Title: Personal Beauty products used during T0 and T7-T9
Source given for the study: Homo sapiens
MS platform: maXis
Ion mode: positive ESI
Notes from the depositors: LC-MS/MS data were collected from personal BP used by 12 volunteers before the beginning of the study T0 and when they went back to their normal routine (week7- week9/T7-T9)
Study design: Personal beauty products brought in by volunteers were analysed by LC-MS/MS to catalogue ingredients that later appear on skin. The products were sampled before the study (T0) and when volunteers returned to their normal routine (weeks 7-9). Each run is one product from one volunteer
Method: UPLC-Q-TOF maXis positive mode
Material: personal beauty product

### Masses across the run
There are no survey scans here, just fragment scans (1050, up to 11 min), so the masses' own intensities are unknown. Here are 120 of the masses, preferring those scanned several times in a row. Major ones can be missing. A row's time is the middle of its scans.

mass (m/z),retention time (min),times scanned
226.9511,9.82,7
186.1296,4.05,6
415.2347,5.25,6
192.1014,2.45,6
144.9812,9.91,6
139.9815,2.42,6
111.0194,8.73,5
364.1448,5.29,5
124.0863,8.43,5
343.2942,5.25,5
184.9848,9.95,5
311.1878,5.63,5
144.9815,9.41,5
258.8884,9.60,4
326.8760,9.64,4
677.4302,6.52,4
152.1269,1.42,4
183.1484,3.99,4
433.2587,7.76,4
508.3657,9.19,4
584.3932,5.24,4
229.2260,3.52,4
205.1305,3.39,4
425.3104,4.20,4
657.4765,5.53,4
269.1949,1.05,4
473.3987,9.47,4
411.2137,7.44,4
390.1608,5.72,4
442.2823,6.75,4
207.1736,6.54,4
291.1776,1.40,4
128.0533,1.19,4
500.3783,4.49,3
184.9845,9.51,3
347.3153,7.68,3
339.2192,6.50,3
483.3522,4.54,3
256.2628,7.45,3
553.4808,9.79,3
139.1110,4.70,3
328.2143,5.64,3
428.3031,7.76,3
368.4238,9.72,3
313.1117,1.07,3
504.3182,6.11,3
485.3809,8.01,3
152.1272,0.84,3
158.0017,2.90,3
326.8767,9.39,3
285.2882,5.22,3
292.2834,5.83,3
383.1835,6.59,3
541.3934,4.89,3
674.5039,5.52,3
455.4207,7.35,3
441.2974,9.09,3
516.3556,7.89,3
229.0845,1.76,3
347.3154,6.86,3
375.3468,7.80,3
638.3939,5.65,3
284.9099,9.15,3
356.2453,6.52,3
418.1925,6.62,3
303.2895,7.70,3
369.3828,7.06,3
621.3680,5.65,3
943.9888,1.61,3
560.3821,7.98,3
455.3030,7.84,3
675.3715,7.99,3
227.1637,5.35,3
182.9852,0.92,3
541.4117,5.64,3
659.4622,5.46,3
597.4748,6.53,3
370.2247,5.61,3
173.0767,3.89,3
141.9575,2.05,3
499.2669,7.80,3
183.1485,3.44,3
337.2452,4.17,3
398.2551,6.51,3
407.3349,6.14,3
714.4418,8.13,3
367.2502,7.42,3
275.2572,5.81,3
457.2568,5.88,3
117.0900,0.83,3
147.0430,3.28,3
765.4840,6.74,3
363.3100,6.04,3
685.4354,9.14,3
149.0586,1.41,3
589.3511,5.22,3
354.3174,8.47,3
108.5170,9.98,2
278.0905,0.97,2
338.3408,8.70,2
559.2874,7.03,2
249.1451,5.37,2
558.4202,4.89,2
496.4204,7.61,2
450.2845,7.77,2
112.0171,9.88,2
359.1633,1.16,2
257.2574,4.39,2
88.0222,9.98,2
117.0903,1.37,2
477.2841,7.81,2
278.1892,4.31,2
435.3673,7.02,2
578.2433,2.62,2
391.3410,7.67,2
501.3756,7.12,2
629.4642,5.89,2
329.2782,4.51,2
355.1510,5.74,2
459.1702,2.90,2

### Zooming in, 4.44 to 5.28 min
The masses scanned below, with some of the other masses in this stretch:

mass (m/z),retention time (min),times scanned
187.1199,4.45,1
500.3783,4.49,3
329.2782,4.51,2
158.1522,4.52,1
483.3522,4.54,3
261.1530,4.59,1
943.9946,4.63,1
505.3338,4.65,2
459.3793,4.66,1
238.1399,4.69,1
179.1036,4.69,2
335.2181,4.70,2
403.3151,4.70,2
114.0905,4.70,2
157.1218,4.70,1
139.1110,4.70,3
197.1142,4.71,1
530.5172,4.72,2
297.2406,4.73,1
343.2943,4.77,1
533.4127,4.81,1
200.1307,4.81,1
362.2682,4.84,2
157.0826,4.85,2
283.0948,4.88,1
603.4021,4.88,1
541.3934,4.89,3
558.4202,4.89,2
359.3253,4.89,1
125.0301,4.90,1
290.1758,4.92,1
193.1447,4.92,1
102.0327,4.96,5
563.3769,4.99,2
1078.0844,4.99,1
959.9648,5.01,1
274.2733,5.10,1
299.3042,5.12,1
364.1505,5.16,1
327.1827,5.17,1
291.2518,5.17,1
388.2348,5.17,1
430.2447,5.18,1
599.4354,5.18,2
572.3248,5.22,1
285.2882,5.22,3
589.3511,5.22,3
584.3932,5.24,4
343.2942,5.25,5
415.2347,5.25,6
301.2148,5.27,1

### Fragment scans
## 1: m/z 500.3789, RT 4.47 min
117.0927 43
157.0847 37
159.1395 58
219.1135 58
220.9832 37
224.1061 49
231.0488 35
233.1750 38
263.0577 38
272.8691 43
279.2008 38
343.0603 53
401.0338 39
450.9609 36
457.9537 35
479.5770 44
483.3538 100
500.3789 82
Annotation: The ion is C24H54NO9+. This ion alone may not settle the call. Some main peaks are unassigned, so the spectrum may be mixed.

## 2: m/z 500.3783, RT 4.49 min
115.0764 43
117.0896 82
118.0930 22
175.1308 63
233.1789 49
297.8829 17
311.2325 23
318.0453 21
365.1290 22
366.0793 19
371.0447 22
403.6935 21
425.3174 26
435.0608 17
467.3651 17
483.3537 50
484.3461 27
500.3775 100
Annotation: Best ion formula, uncertain: C24H54NO9+.

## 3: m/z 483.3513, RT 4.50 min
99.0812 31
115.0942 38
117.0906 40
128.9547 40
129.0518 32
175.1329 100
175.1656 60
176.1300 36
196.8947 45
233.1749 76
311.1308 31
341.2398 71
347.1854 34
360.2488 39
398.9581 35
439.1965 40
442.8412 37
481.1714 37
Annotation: [M+H]+ of C24H50O9, probably PPG (8), CC(O)COC(C)COC(C)COC(C)COC(C)COC(C)COC(C)COC(C)CO. Some main peaks are unassigned, so the spectrum may be mixed.

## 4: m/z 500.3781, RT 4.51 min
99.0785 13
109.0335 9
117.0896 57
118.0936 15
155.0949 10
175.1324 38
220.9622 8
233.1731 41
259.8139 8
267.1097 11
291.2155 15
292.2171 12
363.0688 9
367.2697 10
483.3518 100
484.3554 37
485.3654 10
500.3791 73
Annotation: Appears at about the same time as scan 3, and together they fit one molecule, C24H50O9, as [M+H]+ there and [M+NH4]+ here. Tentatively PPG (8), CC(O)COC(C)COC(C)COC(C)COC(C)COC(C)COC(C)COC(C)CO or a related isomer (C24H50O9, [M+NH4]+). (p = 0.57).
Peak formulas, by exact mass: m/z 117.0896 C6H13O2+ | m/z 175.1324 C9H19O3+ | m/z 233.1731 C12H25O4+ | m/z 367.2697 C18H39O7+ (loss of C6H15NO2) | m/z 483.3518 C24H51O9+ (loss of NH3) | m/z 500.3791 precursor
Structure candidates for C24H50O9 [M+NH4]+, most likely first: PPG (8), CC(O)COC(C)COC(C)COC(C)COC(C)COC(C)COC(C)COC(C)CO (43%) | not listed (57%)

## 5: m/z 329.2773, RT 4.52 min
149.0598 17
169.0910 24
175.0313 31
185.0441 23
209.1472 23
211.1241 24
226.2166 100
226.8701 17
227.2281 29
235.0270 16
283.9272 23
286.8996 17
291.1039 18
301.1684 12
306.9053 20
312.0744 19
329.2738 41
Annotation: Best ion formula, uncertain: C18H37N2O3+. A better scan would help confirm this. Some main peaks are unassigned, so the spectrum may be mixed.

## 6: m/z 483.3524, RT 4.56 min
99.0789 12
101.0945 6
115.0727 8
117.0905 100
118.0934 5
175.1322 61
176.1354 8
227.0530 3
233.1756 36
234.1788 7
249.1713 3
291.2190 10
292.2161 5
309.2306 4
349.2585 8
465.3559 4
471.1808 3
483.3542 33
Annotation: [M+H]+ of C24H50O9; best candidate, uncertain: PPG (8), CC(O)COC(C)COC(C)COC(C)COC(C)COC(C)COC(C)COC(C)CO. (p = 0.59). Likely class: Organooxygen compounds.
Peak formulas, by exact mass: m/z 99.0789 C6H11O+ | m/z 117.0905 C6H13O2+ | m/z 175.1322 C9H19O3+ | m/z 233.1756 C12H25O4+ | m/z 291.2190 C15H31O5+ (loss of C9H20O4) | m/z 349.2585 C18H37O6+ (loss of C6H14O3) | m/z 483.3542 precursor
Structure candidates for C24H50O9 [M+H]+, most likely first: PPG (8), CC(O)COC(C)COC(C)COC(C)COC(C)COC(C)COC(C)COC(C)CO (59%) | CC(O)COC(C)COC(C)COC(C)COCC(C)OCC(C)OCC(C)OCC(C)O (6%) | OCCCOCCCOCCCOCCCOCCCOCCCOCCCOCCCO (6%) | not listed (29%)

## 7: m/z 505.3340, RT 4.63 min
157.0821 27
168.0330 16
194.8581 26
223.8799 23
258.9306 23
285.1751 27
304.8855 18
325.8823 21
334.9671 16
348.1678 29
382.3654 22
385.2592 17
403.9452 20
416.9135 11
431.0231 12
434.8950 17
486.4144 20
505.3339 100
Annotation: The ion is C24H50NaO9+. This ion alone may not settle the call. Some main peaks are unassigned, so the spectrum may be mixed.

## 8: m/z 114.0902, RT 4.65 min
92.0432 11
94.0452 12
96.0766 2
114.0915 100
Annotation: Best ion formula, uncertain: C6H12NO+.

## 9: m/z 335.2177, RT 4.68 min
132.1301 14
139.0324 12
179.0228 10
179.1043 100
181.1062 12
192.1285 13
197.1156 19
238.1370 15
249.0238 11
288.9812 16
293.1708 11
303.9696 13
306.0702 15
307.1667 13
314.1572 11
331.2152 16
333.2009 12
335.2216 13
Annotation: Best ion formula, uncertain: C18H32NaO4+. This ion alone may not settle the call. Some main peaks are unassigned, so the spectrum may be mixed.

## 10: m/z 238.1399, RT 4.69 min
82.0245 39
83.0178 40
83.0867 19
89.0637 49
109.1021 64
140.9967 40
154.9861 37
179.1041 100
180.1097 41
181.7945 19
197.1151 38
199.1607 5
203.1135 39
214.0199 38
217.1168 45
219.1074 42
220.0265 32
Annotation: By mass alone: 109.1021 C8H13+, 83.0867 C6H11+. Formula: undetermined. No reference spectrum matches.

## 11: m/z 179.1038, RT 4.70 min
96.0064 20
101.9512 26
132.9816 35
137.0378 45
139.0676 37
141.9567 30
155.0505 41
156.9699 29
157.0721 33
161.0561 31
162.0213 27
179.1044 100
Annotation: The ion is C9H16NaO2+. This ion alone may not settle the call. Some main peaks are unassigned, so the spectrum may be mixed.

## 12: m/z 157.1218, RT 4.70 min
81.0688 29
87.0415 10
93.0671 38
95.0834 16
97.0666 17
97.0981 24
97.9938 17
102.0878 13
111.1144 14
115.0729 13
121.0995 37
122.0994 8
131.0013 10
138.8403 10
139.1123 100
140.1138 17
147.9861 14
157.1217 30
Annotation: The ion is C9H17O2+. A better scan would help confirm this.

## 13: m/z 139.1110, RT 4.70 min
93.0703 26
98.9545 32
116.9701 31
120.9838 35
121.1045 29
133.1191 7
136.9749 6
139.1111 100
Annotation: Best ion formula, uncertain: C9H15O+.

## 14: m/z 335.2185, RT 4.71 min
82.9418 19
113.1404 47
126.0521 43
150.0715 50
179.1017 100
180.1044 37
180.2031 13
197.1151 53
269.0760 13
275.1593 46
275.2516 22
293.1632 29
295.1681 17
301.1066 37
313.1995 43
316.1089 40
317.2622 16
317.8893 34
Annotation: Best ion formula, uncertain: C18H32NaO4+. This ion alone may not settle the call. Some main peaks are unassigned, so the spectrum may be mixed.

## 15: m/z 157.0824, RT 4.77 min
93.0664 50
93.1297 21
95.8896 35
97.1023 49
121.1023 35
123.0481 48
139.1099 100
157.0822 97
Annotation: Best ion formula, uncertain: C6H14NaO3+. This ion alone may not settle the call. Some main peaks are unassigned, so the spectrum may be mixed.

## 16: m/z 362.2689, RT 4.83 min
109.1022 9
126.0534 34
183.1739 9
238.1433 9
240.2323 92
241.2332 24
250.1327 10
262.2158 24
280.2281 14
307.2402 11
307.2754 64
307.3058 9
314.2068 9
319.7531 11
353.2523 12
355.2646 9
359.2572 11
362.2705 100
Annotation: Best ion formula, uncertain: C22H36NO3+. (p = 0.79).
Peak formulas, by exact mass: m/z 109.1022 C8H13+ | m/z 126.0534 C6H8NO2+ | m/z 183.1739 C12H23O+ (loss of C10H13NO2) | m/z 238.1433 C13H20NO3+ (loss of C9H16) | m/z 240.2323 C15H30NO+ (loss of C7H6O2) | m/z 262.2158 C17H28NO+ (loss of C5H8O2) | m/z 280.2281 C17H30NO2+ (loss of C5H6O) | m/z 362.2705 precursor

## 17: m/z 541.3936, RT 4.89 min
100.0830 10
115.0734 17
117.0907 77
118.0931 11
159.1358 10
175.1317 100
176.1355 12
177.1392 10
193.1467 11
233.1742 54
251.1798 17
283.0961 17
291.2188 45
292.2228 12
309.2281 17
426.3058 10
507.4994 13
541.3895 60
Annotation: [M+H]+ of C27H56O10, probably PPG (9), CC(O)COC(C)COC(C)COC(C)COC(C)COC(C)COC(C)COC(C)COC(C)CO. (p = 0.85). Likely class: Organooxygen compounds.
Peak formulas, by exact mass: m/z 117.0907 C6H13O2+ | m/z 175.1317 C9H19O3+ | m/z 233.1742 C12H25O4+ | m/z 251.1798 C19H23+ | m/z 291.2188 C15H31O5+ | m/z 309.2281 C15H33O6+ | m/z 541.3895 precursor
Structure candidates for C27H56O10 [M+H]+, most likely first: PPG (9), CC(O)COC(C)COC(C)COC(C)COC(C)COC(C)COC(C)COC(C)COC(C)CO (85%) | not listed (15%)

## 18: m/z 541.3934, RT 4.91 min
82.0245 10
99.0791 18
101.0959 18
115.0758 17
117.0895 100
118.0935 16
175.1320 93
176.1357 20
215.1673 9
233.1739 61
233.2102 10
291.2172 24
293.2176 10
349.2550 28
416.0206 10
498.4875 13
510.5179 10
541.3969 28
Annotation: [M+H]+ of C27H56O10, probably PPG (9), CC(O)COC(C)COC(C)COC(C)COC(C)COC(C)COC(C)COC(C)COC(C)CO. (p = 0.85).
Peak formulas, by exact mass: m/z 99.0791 C6H11O+ | m/z 101.0959 C6H13O+ | m/z 115.0758 C6H11O2+ | m/z 117.0895 C6H13O2+ | m/z 175.1320 C9H19O3+ | m/z 233.1739 C12H25O4+ | m/z 233.2102 C13H29O3+ | m/z 291.2172 C15H31O5+ | m/z 349.2550 C18H37O6+ (loss of C9H20O4) | m/z 541.3969 precursor
Structure candidates for C27H56O10 [M+H]+, most likely first: PPG (9), CC(O)COC(C)COC(C)COC(C)COC(C)COC(C)COC(C)COC(C)COC(C)CO (85%) | not listed (15%)

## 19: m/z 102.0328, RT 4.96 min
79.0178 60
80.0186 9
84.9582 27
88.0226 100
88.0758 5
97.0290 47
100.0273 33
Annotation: Formula: undetermined. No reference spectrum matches.

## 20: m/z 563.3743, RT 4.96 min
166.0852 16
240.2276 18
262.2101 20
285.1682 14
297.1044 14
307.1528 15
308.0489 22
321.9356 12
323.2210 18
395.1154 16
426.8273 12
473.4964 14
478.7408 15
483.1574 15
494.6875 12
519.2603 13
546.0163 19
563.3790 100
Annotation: Best ion formula, uncertain: C27H56NaO10+. This ion alone may not settle the call. Some main peaks are unassigned, so the spectrum may be mixed.

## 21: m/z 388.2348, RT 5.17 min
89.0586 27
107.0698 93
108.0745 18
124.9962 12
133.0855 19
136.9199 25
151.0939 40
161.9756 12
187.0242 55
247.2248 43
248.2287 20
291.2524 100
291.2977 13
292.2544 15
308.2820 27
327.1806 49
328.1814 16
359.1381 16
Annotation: By mass alone: 107.0698 C4H11O3+, 89.0586 C4H9O2+. Formula: undetermined. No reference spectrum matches.

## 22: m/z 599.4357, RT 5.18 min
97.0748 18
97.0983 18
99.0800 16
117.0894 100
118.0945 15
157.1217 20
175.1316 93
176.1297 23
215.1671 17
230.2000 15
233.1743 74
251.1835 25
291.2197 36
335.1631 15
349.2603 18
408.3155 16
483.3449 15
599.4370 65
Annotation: Best ion formula, uncertain: C30H63O11+.

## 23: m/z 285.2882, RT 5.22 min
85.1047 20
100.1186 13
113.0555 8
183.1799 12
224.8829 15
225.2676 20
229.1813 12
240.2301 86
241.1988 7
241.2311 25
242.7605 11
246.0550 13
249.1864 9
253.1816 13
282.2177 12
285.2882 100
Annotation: Best ion formula, uncertain: C17H37N2O+. A better scan would help confirm this.

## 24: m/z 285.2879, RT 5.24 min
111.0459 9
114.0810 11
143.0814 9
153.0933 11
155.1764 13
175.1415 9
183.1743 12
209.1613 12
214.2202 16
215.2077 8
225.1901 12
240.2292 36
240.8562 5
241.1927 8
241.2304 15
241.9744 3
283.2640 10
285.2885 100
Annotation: Best ion formula, uncertain: C17H37N2O+. A better scan would help confirm this.

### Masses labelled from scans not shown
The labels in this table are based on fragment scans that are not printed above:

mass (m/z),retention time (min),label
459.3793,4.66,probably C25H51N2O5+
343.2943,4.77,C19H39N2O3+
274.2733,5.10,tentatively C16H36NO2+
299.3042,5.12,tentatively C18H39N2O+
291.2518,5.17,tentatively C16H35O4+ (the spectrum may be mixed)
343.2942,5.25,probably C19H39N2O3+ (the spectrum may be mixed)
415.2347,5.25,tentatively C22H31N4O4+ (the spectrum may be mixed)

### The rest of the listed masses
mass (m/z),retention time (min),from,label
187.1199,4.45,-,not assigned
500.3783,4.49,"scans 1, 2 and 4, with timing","probably [M+NH4]+ of the molecule that gives 483.3522 (likely PPG (8)), usually a lab contaminant"
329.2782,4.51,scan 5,tentatively C18H37N2O3+ (the spectrum may be mixed)
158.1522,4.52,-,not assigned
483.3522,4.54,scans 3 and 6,"likely PPG (8), C24H50O9 [M+H]+ (the spectrum may be mixed), usually a lab contaminant"
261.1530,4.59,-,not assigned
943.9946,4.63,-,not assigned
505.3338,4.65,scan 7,probably C24H50NaO9+ (the spectrum may be mixed)
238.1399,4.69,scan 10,not assigned
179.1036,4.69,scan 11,probably C9H16NaO2+ (the spectrum may be mixed)
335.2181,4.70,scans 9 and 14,tentatively C18H32NaO4+ (the spectrum may be mixed)
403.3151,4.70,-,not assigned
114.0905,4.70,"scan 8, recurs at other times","tentatively C6H12NO+ (perhaps background, or a peak's tail)"
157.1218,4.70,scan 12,probably C9H17O2+
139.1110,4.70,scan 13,tentatively C9H15O+
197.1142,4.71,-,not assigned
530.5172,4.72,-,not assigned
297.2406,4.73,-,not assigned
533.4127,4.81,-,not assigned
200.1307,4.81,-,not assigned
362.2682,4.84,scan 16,tentatively C22H36NO3+
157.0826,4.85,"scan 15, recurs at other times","tentatively C6H14NaO3+ (the spectrum may be mixed) (perhaps background, or a peak's tail)"
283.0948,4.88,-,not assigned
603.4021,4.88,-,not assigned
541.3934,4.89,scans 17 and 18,"likely PPG (9), C27H56O10 [M+H]+, usually a lab contaminant"
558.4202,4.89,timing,"probably [M+NH4]+ of the molecule that gives 541.3934 (likely PPG (9)), usually a lab contaminant"
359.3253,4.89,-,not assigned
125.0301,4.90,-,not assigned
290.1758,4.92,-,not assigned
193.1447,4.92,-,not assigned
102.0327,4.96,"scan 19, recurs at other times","not assigned (perhaps background, or a peak's tail)"
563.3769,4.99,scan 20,tentatively C27H56NaO10+ (the spectrum may be mixed)
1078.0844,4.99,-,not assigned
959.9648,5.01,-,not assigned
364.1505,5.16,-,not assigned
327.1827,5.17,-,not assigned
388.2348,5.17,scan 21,not assigned
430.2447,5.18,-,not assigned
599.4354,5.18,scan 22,tentatively C30H63O11+
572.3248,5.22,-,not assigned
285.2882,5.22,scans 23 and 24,tentatively C17H37N2O+
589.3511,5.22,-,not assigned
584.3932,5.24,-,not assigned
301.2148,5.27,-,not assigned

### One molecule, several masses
- At 4.54 min, 2 masses probably come from one molecule, likely PPG (8) (C24H50O9), usually a lab contaminant: 483.3522 [M+H]+ and 500.3783 [M+NH4]+.
- At 4.89 min, 2 masses probably come from one molecule, likely PPG (9) (C27H56O10), usually a lab contaminant: 541.3934 [M+H]+ and 558.4202 [M+NH4]+.